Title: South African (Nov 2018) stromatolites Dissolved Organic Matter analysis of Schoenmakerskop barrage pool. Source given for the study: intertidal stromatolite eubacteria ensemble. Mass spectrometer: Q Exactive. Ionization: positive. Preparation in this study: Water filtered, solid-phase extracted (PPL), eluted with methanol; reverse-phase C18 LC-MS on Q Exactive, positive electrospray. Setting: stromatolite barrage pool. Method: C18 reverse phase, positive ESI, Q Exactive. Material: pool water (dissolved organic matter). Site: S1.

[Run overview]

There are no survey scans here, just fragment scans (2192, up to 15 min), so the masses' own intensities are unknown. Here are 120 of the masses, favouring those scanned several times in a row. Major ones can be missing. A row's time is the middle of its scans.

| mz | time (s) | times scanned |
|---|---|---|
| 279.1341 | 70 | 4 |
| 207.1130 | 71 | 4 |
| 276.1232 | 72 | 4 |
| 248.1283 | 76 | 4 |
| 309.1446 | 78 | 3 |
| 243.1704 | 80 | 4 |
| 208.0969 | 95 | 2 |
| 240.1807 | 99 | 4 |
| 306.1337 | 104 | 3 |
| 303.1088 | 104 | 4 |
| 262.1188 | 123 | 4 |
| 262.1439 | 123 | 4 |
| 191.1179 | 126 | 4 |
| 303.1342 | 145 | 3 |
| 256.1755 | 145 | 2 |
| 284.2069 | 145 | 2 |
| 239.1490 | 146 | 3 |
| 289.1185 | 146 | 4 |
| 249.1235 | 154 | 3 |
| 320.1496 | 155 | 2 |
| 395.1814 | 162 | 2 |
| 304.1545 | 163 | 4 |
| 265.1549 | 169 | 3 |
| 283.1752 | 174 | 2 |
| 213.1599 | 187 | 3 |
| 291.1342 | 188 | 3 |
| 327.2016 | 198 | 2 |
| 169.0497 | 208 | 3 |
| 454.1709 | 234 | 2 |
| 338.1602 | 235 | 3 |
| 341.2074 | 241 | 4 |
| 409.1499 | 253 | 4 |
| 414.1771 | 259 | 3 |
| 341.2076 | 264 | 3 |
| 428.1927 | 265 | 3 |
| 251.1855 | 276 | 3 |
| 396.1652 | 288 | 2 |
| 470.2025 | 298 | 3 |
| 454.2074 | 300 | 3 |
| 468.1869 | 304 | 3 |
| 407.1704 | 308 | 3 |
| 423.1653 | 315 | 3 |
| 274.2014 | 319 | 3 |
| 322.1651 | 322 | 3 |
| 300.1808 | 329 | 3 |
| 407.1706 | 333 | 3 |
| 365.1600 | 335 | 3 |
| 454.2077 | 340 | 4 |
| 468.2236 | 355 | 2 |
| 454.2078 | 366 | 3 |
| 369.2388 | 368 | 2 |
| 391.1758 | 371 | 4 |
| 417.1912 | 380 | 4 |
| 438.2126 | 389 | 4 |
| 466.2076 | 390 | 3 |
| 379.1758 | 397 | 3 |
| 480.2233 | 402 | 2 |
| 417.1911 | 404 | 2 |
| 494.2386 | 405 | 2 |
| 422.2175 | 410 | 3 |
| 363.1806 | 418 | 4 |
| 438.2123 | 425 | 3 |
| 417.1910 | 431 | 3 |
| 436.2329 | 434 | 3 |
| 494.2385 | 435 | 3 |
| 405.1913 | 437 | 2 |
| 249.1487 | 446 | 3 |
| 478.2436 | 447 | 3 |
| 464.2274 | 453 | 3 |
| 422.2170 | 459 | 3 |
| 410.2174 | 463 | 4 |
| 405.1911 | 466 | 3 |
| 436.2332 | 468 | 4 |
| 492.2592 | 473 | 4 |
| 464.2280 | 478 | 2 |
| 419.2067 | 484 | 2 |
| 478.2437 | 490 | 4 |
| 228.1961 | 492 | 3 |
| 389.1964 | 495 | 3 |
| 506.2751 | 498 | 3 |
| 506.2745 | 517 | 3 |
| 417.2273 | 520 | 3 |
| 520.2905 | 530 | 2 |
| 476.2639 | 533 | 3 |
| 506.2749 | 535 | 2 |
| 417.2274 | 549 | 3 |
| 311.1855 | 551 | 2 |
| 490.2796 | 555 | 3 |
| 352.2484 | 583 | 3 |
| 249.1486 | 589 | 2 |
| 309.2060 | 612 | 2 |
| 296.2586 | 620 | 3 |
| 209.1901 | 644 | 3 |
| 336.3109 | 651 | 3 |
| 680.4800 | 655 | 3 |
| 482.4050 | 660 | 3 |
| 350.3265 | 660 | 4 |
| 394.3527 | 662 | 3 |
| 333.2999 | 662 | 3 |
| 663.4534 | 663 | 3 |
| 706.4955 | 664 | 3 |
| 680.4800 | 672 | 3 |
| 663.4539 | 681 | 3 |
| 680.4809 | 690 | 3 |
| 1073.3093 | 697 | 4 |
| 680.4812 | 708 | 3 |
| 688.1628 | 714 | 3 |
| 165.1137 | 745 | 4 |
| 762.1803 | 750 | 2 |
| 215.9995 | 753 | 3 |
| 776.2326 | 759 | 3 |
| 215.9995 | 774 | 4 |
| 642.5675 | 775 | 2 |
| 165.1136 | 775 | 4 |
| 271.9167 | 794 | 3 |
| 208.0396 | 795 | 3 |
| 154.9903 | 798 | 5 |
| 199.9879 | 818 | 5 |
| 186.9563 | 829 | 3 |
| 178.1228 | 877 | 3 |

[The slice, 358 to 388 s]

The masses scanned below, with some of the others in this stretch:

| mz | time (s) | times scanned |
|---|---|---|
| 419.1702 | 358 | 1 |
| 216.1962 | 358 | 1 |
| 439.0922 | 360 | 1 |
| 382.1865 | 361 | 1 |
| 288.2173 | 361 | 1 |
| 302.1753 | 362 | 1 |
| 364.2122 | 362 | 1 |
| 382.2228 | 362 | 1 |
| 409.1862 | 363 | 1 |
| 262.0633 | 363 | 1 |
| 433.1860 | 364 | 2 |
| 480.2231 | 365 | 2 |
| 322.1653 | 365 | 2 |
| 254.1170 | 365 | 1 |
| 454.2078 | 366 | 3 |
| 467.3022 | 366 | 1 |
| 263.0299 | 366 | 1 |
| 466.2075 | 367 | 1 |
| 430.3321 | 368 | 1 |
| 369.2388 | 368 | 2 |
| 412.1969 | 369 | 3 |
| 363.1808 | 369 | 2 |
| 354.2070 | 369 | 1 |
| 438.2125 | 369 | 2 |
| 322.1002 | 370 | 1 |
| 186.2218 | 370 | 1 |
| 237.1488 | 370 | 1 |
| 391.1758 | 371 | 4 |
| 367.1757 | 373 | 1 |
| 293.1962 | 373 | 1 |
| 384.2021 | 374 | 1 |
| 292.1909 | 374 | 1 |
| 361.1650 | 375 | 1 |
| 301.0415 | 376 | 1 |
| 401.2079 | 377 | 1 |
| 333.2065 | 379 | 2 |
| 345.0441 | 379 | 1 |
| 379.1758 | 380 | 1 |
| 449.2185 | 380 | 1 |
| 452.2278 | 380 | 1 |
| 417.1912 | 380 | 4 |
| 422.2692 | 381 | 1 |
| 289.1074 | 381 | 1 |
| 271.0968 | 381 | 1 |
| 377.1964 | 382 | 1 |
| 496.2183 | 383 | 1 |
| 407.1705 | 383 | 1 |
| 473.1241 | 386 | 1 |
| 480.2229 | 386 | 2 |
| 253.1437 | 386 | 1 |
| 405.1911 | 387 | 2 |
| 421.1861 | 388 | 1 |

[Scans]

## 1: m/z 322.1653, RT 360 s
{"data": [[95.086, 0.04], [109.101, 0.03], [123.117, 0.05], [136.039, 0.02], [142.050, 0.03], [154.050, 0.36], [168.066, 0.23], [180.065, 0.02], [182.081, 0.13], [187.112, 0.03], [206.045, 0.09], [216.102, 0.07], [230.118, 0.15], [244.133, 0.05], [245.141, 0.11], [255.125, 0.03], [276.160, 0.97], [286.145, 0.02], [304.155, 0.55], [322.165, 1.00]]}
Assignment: C17H24NO5+; most likely C17H23NO5 as [M+H]+. No structure assigned. Estimated probability 0.98.
Peak formulas, by exact mass: m/z 95.086 C7H11+; m/z 123.117 C9H15+ (loss of C8H9NO5); m/z 154.050 C7H8NO3+ (loss of C10H16O2); m/z 168.066 C8H10NO3+ (loss of C9H14O2); m/z 182.081 C9H12NO3+ (loss of C8H12O2); m/z 206.045 C10H8NO4+ (loss of C7H16O); m/z 216.102 C13H14NO2+ (loss of C4H10O3); m/z 230.118 C14H16NO2+ (loss of C3H8O3); m/z 244.133 C15H18NO2+ (loss of C2H6O3); m/z 245.141 C15H19NO2+•; m/z 276.160 C16H22NO3+ (loss of CH2O2); m/z 304.155 C17H22NO4+ (loss of H2O); m/z 322.165 C17H24NO5+ precursor

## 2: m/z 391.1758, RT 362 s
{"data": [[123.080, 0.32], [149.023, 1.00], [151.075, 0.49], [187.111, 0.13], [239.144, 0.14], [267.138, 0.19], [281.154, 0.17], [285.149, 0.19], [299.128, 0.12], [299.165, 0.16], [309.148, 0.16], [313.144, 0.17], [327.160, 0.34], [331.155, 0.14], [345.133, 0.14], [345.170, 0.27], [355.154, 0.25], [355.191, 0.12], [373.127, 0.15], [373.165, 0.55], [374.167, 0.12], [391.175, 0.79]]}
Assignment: Ion formula C21H27O7+; adduct and structure open. Estimated probability 1.00.
Peak formulas, by exact mass: m/z 123.080 C8H11O+; m/z 149.023 C8H5O3+; m/z 151.075 C9H11O2+; m/z 187.111 C13H15O+; m/z 239.144 C17H19O+ (loss of C4H8O6); m/z 267.138 C18H19O2+ (loss of C3H8O5); m/z 281.154 C19H21O2+ (loss of C2H6O5); m/z 285.149 C18H21O3+ (loss of C3H6O4); m/z 299.128 C18H19O4+ (loss of C3H8O3); m/z 299.165 C19H23O3+ (loss of C2H4O4); m/z 309.148 C20H21O3+; m/z 313.144 C19H21O4+ (loss of C2H6O3); m/z 327.160 C20H23O4+ (loss of CH2O2 + H2O); m/z 331.155 C19H23O5+ (loss of C2H4O2); m/z 345.133 C19H21O6+ (loss of C2H6O); m/z 345.170 C20H25O5+ (loss of CH2O2); m/z 355.154 C21H23O5+ (loss of 2 H2O); m/z 373.165 C21H25O6+ (loss of H2O); m/z 391.175 C21H27O7+ precursor

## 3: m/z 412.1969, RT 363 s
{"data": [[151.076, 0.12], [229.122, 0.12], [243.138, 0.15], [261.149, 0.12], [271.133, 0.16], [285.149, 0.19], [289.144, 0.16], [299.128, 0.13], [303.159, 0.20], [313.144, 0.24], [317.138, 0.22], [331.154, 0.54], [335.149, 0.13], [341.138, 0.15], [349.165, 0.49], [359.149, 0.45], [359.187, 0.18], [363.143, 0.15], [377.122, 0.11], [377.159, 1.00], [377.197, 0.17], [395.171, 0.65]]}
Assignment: C20H30NO8+; most likely C20H26O8 as [M+NH4]+. No structure assigned. Estimated probability 0.97.
Peak formulas, by exact mass: m/z 151.076 C9H11O2+; m/z 229.122 C15H17O2+ (loss of C5H13NO6); m/z 243.138 C16H19O2+ (loss of C4H11NO6); m/z 261.149 C16H21O3+ (loss of C4H9NO5); m/z 271.133 C17H19O3+; m/z 285.149 C18H21O3+; m/z 289.144 C17H21O4+ (loss of C3H9NO4); m/z 299.128 C18H19O4+; m/z 303.159 C18H23O4+ (loss of C2H7NO4); m/z 313.144 C19H21O4+; m/z 317.138 C18H21O5+; m/z 331.154 C19H23O5+; m/z 335.149 C18H23O6+ (loss of C2H7NO2); m/z 341.138 C20H21O5+; m/z 349.165 C19H25O6+ (loss of CH5NO2); m/z 359.149 C20H23O6+ (loss of 2 H2O + NH3); m/z 363.143 C19H23O7+; m/z 377.159 C20H25O7+ (loss of H2O + NH3); m/z 395.171 C20H27O8+ (loss of NH3)

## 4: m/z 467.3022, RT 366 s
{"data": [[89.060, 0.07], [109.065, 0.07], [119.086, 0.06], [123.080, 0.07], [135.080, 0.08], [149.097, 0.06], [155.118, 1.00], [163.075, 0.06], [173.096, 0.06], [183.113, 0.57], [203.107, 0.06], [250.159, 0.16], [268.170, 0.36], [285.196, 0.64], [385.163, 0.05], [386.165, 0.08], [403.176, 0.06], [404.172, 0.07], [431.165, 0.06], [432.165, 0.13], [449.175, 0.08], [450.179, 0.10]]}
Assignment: C27H39N4O3+; most likely C27H38N4O3 as [M+H]+. No structure assigned. Estimated probability 0.81.
Peak formulas, by exact mass: m/z 109.065 C7H9O+; m/z 119.086 C9H11+; m/z 123.080 C8H11O+; m/z 135.080 C9H11O+; m/z 149.097 C10H13O+; m/z 155.118 C8H15N2O+; m/z 163.075 C10H11O2+; m/z 173.096 C12H13O+; m/z 183.113 C9H15N2O2+; m/z 203.107 C13H15O2+; m/z 250.159 C18H20N+; m/z 268.170 C18H22NO+ (loss of C9H17N3O2); m/z 285.196 C18H25N2O+ (loss of C9H14N2O2)
Candidates for C27H38N4O3 [M+H]+, with the chance of each: CC(C)C(C(=O)NC(Cc1ccccc1)CC(O)C(N)Cc1ccccc1)N1CCCNC1=O 0.50; something else 0.50

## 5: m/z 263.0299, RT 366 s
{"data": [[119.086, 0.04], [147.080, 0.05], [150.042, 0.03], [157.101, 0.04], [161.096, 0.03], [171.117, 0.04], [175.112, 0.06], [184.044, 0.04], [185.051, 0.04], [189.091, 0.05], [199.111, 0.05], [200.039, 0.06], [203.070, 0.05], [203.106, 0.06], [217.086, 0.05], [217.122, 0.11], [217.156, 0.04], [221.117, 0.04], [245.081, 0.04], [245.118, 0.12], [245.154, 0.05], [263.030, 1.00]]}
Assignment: Unassigned.

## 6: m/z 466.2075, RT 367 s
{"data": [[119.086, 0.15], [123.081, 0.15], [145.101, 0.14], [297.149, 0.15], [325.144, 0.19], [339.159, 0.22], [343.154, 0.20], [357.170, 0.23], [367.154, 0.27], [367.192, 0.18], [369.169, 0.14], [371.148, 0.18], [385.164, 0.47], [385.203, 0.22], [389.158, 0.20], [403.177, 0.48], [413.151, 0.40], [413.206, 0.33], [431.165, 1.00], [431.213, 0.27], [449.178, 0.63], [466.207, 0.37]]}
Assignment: C23H32NO9+; most likely C23H28O9 as [M+NH4]+. No structure assigned. Estimated probability 0.94.
Peak formulas, by exact mass: m/z 119.086 C9H11+; m/z 123.081 C8H11O+; m/z 145.101 C11H13+; m/z 297.149 C19H21O3+ (loss of C4H11NO6); m/z 325.144 C20H21O4+; m/z 339.159 C21H23O4+; m/z 343.154 C20H23O5+ (loss of C3H9NO4); m/z 357.170 C21H25O5+ (loss of C2H7NO4); m/z 367.154 C22H23O5+; m/z 369.169 C22H25O5+; m/z 371.148 C21H23O6+; m/z 385.164 C22H25O6+; m/z 466.207 C23H32NO9+ precursor

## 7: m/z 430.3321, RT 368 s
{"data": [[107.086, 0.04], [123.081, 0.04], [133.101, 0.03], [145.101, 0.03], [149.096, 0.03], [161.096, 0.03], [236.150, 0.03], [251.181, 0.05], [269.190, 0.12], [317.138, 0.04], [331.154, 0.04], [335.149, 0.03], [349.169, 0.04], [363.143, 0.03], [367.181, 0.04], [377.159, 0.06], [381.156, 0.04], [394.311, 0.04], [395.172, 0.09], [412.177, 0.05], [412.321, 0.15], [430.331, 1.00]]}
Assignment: Ion formula probably C27H44NO3+. This scan alone may not settle the call. Estimated probability 0.76.
Peak formulas, by exact mass: m/z 107.086 C8H11+; m/z 123.081 C8H11O+; m/z 133.101 C10H13+; m/z 145.101 C11H13+; m/z 149.096 C10H13O+; m/z 161.096 C11H13O+; m/z 269.190 C19H25O+ (loss of C8H19NO2); m/z 394.311 C27H40NO+ (loss of 2 H2O); m/z 412.321 C27H42NO2+ (loss of H2O); m/z 430.331 C27H44NO3+ precursor

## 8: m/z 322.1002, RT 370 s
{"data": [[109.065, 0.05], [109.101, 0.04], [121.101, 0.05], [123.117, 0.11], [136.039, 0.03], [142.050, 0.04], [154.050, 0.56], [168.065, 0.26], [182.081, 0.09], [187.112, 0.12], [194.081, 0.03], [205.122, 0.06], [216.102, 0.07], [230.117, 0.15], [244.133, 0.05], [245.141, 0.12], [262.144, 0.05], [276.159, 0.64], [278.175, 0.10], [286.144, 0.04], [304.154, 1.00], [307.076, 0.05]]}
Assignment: Fragments with one fitting formula: 168.065 C8H10NO3+, 154.050 C7H8NO3+.

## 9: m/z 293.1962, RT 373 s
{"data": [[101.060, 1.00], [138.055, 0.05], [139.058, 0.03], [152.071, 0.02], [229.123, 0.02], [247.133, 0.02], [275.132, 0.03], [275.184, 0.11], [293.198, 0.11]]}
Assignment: C14H29O6+; most likely C14H28O6 as [M+H]+. No structure assigned. This scan alone may not settle the call. Estimated probability 0.84.
Peak formulas, by exact mass: m/z 101.060 C5H9O2+ (loss of C9H20O4); m/z 275.184 C14H27O5+ (loss of H2O); m/z 293.198 C14H29O6+ precursor

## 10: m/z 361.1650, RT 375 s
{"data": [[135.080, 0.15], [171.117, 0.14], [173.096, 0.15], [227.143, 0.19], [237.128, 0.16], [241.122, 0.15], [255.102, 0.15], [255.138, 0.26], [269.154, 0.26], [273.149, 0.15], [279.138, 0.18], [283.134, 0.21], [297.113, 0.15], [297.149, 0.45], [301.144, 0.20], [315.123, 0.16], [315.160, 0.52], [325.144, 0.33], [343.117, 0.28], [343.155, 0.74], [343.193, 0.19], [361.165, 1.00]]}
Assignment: C20H25O6+; most likely C20H24O6 as [M+H]+. No structure assigned. Estimated probability 0.78.
Peak formulas, by exact mass: m/z 135.080 C9H11O+; m/z 171.117 C13H15+ (loss of C7H10O6); m/z 173.096 C12H13O+ (loss of C8H12O5); m/z 227.143 C16H19O+ (loss of C4H6O5); m/z 237.128 C17H17O+ (loss of C3H8O5); m/z 241.122 C16H17O2+ (loss of C4H8O4); m/z 255.102 C16H15O3+ (loss of C4H10O3); m/z 255.138 C17H19O2+ (loss of C3H6O4); m/z 269.154 C18H21O2+ (loss of C2H4O4); m/z 273.149 C17H21O3+ (loss of C3H4O3); m/z 279.138 C19H19O2+; m/z 283.134 C18H19O3+ (loss of C2H6O3); m/z 297.113 C18H17O4+; m/z 297.149 C19H21O3+ (loss of CH2O2 + H2O); m/z 301.144 C18H21O4+ (loss of C2H4O2); m/z 315.123 C18H19O5+ (loss of C2H6O); m/z 315.160 C19H23O4+ (loss of CH2O2); m/z 325.144 C20H21O4+ (loss of 2 H2O); m/z 361.165 C20H25O6+ precursor

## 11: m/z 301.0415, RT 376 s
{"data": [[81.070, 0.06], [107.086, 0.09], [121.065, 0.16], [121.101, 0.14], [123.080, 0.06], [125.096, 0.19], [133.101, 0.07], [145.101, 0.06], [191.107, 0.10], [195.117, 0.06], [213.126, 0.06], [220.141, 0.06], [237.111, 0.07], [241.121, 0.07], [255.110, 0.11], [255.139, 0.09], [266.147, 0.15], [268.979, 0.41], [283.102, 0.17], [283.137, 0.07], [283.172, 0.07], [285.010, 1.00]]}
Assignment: Fragments with one fitting formula: 121.065 C8H9O+, 81.070 C6H9+.

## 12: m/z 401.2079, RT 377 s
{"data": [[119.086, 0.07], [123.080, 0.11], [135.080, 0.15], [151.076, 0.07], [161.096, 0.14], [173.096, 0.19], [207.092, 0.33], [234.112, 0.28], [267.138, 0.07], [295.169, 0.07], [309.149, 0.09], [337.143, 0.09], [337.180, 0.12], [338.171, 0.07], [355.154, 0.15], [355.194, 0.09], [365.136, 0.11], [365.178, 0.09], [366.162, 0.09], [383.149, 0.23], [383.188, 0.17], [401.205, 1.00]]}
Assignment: C22H29N2O5+; most likely C22H28N2O5 as [M+H]+. No structure assigned. This scan alone may not settle the call. Estimated probability 0.80.
Peak formulas, by exact mass: m/z 119.086 C9H11+; m/z 123.080 C8H11O+; m/z 135.080 C9H11O+; m/z 151.076 C9H11O2+; m/z 161.096 C11H13O+; m/z 173.096 C12H13O+; m/z 207.092 C14H11N2+ (loss of C8H18O5); m/z 234.112 C13H16NO3+ (loss of C9H13NO2); m/z 267.138 C18H19O2+ (loss of C4H10N2O3); m/z 295.169 C20H23O2+ (loss of C2H6N2O3); m/z 309.149 C20H21O3+ (loss of C2H8N2O2); m/z 337.143 C21H21O4+; m/z 355.154 C21H23O5+ (loss of CH6N2); m/z 401.205 C22H29N2O5+ precursor
Candidates for C22H28N2O5 [M+H]+, with the chance of each: CC(Cc1ccc(OCC2CNC(=O)O2)cc1)NCC(O)COc1ccccc1 (in silico) 0.14; something else 0.86

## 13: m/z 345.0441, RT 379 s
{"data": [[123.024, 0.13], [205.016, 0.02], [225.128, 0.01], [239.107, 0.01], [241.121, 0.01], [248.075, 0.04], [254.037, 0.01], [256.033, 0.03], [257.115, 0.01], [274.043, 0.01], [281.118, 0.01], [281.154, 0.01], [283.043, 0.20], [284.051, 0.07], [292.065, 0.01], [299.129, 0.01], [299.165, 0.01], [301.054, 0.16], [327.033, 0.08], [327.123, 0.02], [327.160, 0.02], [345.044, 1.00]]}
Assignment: C17H11ClFN2O3+; most likely C17H10ClFN2O3 as [M+H]+. No structure assigned. Estimated probability 0.73.
Peak formulas, by exact mass: m/z 123.024 C7H4FO+; m/z 205.016 C10H6ClN2O+ (loss of C7H5FO2); m/z 248.075 C16H9FN2+•; m/z 254.037 C15H9ClNO+ (loss of C2H2FNO2); m/z 256.033 C15H8ClFN+ (loss of C2H3NO3); m/z 274.043 C15H10ClFNO+ (loss of C2HNO2); m/z 283.043 C16H9ClFN2+ (loss of CH2O3); m/z 284.051 C16H10ClFN2+•; m/z 301.054 C16H11ClFN2O+ (loss of CO2); m/z 327.033 C17H9ClFN2O2+ (loss of H2O); m/z 345.044 C17H11ClFN2O3+ precursor
Candidates for C17H10ClFN2O3 [M+H]+, with the chance of each: O=C(c1ccccc1F)c1cc(Cl)ccc1-n1cncc1C(=O)O (in silico) 0.06; O=C(c1ccccc1F)c1cc(Cl)ccc1-n1ccnc1C(=O)O (in silico) 0.05; something else 0.89

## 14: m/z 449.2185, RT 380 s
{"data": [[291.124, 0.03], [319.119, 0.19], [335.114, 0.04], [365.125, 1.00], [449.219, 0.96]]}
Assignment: Ion formula probably C24H33O8+. This scan alone may not settle the call.

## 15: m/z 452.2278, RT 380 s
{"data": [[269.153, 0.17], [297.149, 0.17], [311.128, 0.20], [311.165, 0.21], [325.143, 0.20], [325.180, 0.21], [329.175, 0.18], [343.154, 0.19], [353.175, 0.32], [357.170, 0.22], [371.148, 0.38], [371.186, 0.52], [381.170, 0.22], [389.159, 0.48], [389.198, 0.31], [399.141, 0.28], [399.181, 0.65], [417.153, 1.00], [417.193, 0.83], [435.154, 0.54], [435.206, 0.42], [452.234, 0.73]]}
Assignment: Unassigned.

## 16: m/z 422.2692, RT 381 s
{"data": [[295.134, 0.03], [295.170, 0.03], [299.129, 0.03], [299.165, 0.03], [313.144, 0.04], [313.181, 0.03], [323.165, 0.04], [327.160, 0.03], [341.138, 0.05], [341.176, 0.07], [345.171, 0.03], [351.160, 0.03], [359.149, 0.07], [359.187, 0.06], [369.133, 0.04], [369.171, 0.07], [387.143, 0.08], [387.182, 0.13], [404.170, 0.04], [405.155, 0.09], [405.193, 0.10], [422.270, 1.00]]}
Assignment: No annotation.

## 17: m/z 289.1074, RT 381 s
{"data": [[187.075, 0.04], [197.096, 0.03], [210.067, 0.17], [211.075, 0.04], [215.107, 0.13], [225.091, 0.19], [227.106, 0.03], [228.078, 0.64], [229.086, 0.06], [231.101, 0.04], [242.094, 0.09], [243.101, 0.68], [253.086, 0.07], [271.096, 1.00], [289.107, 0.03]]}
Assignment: C16H17O5+; most likely C16H16O5 as [M+H]+. No structure assigned. Estimated probability 0.97.
Peak formulas, by exact mass: m/z 210.067 C14H10O2+•; m/z 211.075 C14H11O2+ (loss of C2H6O3); m/z 215.107 C14H15O2+ (loss of C2H2O3); m/z 225.091 C15H13O2+ (loss of CH2O2 + H2O); m/z 228.078 C14H12O3+•; m/z 229.086 C14H13O3+ (loss of C2H4O2); m/z 243.101 C15H15O3+ (loss of CH2O2); m/z 253.086 C16H13O3+ (loss of 2 H2O); m/z 271.096 C16H15O4+ (loss of H2O); m/z 289.107 C16H17O5+ precursor

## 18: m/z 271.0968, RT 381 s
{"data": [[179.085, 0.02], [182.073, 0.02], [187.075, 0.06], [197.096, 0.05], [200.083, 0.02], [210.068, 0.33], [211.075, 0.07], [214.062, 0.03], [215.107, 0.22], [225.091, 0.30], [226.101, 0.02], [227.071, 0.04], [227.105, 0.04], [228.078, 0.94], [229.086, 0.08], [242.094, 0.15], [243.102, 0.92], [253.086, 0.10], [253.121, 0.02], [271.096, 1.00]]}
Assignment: Elutes with scan 17, and together they fit one molecule, C16H16O5, as [M+H]+ there and [M+H-H2O]+ here. That would make the ion C16H15O4+.
Peak formulas, by exact mass: m/z 187.075 C12H11O2+ (loss of C4H4O2); m/z 197.096 C14H13O+ (loss of C2H2O3); m/z 210.068 C14H10O2+•; m/z 211.075 C14H11O2+ (loss of C2H4O2); m/z 215.107 C14H15O2+ (loss of C2O2); m/z 225.091 C15H13O2+ (loss of CH2O2); m/z 227.071 C14H11O3+ (loss of C2H4O); m/z 228.078 C14H12O3+•; m/z 229.086 C14H13O3+ (loss of C2H2O); m/z 242.094 C15H14O3+•; m/z 243.102 C15H15O3+ (loss of CO); m/z 253.086 C16H13O3+ (loss of H2O); m/z 271.096 C16H15O4+ precursor

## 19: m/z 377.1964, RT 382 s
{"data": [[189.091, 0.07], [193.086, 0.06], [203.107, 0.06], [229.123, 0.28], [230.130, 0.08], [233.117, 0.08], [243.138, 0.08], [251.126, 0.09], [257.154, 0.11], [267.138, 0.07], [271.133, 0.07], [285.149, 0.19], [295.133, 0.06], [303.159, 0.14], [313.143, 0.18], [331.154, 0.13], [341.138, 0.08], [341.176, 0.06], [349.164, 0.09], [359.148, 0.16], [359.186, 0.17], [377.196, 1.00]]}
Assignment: Ion formula C21H29O6+; adduct and structure open. Estimated probability 1.00.
Peak formulas, by exact mass: m/z 189.091 C12H13O2+ (loss of C9H16O4); m/z 193.086 C11H13O3+ (loss of C10H16O3); m/z 203.107 C13H15O2+ (loss of C8H14O4); m/z 229.123 C15H17O2+ (loss of C6H12O4); m/z 230.130 C15H18O2+•; m/z 233.117 C14H17O3+ (loss of C7H12O3); m/z 243.138 C16H19O2+ (loss of C5H10O4); m/z 257.154 C17H21O2+ (loss of C4H8O4); m/z 267.138 C18H19O2+; m/z 271.133 C17H19O3+ (loss of C4H10O3); m/z 285.149 C18H21O3+ (loss of C3H8O3); m/z 295.133 C19H19O3+; m/z 303.159 C18H23O4+ (loss of C3H6O2); m/z 313.143 C19H21O4+; m/z 331.154 C19H23O5+ (loss of C2H6O); m/z 341.176 C21H25O4+ (loss of 2 H2O); m/z 349.164 C19H25O6+ (loss of C2H4); m/z 359.186 C21H27O5+ (loss of H2O); m/z 377.196 C21H29O6+ precursor

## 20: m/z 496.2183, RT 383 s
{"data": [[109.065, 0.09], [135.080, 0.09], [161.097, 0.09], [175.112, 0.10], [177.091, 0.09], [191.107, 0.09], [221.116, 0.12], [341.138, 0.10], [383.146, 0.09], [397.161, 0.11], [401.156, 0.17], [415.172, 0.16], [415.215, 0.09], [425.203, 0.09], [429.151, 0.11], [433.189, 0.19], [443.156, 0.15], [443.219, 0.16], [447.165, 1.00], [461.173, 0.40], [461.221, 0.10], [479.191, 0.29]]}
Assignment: C24H34NO10+; most likely C24H30O10 as [M+NH4]+. No structure assigned. Estimated probability 0.96.
Peak formulas, by exact mass: m/z 109.065 C7H9O+; m/z 135.080 C9H11O+; m/z 161.097 C11H13O+; m/z 175.112 C12H15O+; m/z 177.091 C11H13O2+; m/z 191.107 C12H15O2+; m/z 221.116 C13H17O3+; m/z 447.165 C23H27O9+; m/z 479.191 C24H31O10+ (loss of NH3)

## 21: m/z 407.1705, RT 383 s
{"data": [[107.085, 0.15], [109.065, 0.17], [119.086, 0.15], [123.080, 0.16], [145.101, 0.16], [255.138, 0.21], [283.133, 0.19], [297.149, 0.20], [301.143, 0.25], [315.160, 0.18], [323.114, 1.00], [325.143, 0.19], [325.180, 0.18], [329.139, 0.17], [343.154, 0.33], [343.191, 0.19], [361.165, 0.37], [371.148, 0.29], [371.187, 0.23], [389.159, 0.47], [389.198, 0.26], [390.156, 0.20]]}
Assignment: C21H27O8+; most likely C21H26O8 as [M+H]+. No structure assigned. Estimated probability 0.84.
Peak formulas, by exact mass: m/z 107.085 C8H11+; m/z 109.065 C7H9O+; m/z 119.086 C9H11+; m/z 123.080 C8H11O+; m/z 145.101 C11H13+; m/z 255.138 C17H19O2+ (loss of C4H8O6); m/z 283.133 C18H19O3+ (loss of C3H8O5); m/z 297.149 C19H21O3+ (loss of C2H6O5); m/z 301.143 C18H21O4+ (loss of C3H6O4); m/z 315.160 C19H23O4+ (loss of C2H4O4); m/z 325.143 C20H21O4+; m/z 329.139 C19H21O5+ (loss of C2H6O3); m/z 343.154 C20H23O5+ (loss of CH2O2 + H2O); m/z 361.165 C20H25O6+ (loss of CH2O2); m/z 371.148 C21H23O6+ (loss of 2 H2O); m/z 389.159 C21H25O7+ (loss of H2O)

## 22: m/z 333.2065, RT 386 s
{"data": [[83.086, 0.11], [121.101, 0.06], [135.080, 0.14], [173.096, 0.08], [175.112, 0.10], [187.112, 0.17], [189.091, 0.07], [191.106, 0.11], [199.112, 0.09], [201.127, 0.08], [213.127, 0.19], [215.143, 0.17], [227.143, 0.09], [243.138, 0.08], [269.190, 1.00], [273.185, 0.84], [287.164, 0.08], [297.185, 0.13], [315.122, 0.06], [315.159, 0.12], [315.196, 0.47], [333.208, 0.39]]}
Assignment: Ion formula C20H29O4+; adduct and structure open. Estimated probability 1.00.
Peak formulas, by exact mass: m/z 83.086 C6H11+; m/z 121.101 C9H13+; m/z 135.080 C9H11O+ (loss of C11H18O3); m/z 173.096 C12H13O+ (loss of C8H16O3); m/z 175.112 C12H15O+ (loss of C8H14O3); m/z 187.112 C13H15O+ (loss of C7H14O3); m/z 189.091 C12H13O2+ (loss of C8H16O2); m/z 191.106 C12H15O2+ (loss of C8H14O2); m/z 199.112 C14H15O+ (loss of C6H14O3); m/z 201.127 C14H17O+ (loss of C6H12O3); m/z 213.127 C15H17O+ (loss of C5H12O3); m/z 215.143 C15H19O+ (loss of C5H10O3); m/z 227.143 C16H19O+ (loss of C4H10O3); m/z 243.138 C16H19O2+ (loss of C4H10O2); m/z 269.190 C19H25O+ (loss of CH2O2 + H2O); m/z 273.185 C18H25O2+ (loss of C2H4O2); m/z 287.164 C18H23O3+ (loss of C2H6O); m/z 297.185 C20H25O2+ (loss of 2 H2O); m/z 315.196 C20H27O3+ (loss of H2O); m/z 333.208 C20H29O4+ precursor

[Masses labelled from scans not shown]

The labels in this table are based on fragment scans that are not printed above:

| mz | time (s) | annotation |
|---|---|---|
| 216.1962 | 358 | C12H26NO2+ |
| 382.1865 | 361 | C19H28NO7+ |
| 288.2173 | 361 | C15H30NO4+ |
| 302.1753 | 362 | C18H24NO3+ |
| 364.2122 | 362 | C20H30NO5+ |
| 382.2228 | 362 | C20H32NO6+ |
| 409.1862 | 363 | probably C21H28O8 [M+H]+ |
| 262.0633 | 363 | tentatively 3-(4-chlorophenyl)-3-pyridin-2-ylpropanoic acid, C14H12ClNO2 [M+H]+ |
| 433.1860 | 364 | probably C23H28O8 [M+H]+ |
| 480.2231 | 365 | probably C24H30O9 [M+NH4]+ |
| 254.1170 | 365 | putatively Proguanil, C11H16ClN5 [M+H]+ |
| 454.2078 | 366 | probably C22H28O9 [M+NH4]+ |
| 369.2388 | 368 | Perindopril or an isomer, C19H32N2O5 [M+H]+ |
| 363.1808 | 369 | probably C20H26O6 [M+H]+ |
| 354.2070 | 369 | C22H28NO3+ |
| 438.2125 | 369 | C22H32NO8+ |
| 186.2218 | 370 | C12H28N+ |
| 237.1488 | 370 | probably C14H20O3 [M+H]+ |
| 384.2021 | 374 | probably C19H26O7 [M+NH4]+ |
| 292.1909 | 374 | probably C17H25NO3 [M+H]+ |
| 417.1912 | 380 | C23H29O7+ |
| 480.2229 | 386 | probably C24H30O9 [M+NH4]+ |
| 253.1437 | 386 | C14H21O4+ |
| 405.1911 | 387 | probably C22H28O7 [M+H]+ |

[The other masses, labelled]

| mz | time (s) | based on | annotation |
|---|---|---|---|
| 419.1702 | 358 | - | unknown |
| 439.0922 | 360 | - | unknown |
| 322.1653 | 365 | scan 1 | probably C17H23NO5 [M+H]+ |
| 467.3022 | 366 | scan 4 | probably C27H38N4O3 [M+H]+ |
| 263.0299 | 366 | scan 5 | unknown |
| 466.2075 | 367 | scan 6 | probably C23H28O9 [M+NH4]+ |
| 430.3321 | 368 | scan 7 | tentatively C27H44NO3+ |
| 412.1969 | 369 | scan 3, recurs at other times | probably C20H26O8 [M+NH4]+ (perhaps background, or a peak's tail) |
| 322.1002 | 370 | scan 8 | unknown |
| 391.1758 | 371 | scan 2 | C21H27O7+ |
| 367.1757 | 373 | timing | probably [M+H]+ of the molecule that gives 384.2021 (C19H26O7) |
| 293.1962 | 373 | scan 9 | probably C14H28O6 [M+H]+ |
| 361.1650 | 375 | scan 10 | probably C20H24O6 [M+H]+ |
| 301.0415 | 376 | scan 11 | unknown |
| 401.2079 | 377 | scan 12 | probably C22H28N2O5 [M+H]+ |
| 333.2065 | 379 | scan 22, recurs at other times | C20H29O4+ (perhaps background, or a peak's tail) |
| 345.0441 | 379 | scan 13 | probably C17H10ClFN2O3 [M+H]+ |
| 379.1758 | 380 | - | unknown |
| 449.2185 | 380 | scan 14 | tentatively C24H33O8+ |
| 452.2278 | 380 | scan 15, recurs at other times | unknown (perhaps background, or a peak's tail) |
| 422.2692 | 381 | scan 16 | unknown |
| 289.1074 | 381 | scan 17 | probably C16H16O5 [M+H]+ |
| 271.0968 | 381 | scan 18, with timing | probably [M+H-H2O]+ of the molecule that gives 289.1074 (C16H16O5) |
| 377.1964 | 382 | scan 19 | C21H29O6+ |
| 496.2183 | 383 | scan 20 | probably C24H30O10 [M+NH4]+ |
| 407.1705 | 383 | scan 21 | probably C21H26O8 [M+H]+ |
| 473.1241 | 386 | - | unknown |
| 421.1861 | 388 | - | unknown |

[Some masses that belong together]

- At 374 s, 2 masses probably come from one molecule, C19H26O7: 384.2021 [M+NH4]+ and 367.1757 [M+H]+.
- At 381 s, 2 masses probably come from one molecule, C16H16O5: 289.1074 [M+H]+ and 271.0968 [M+H-H2O]+.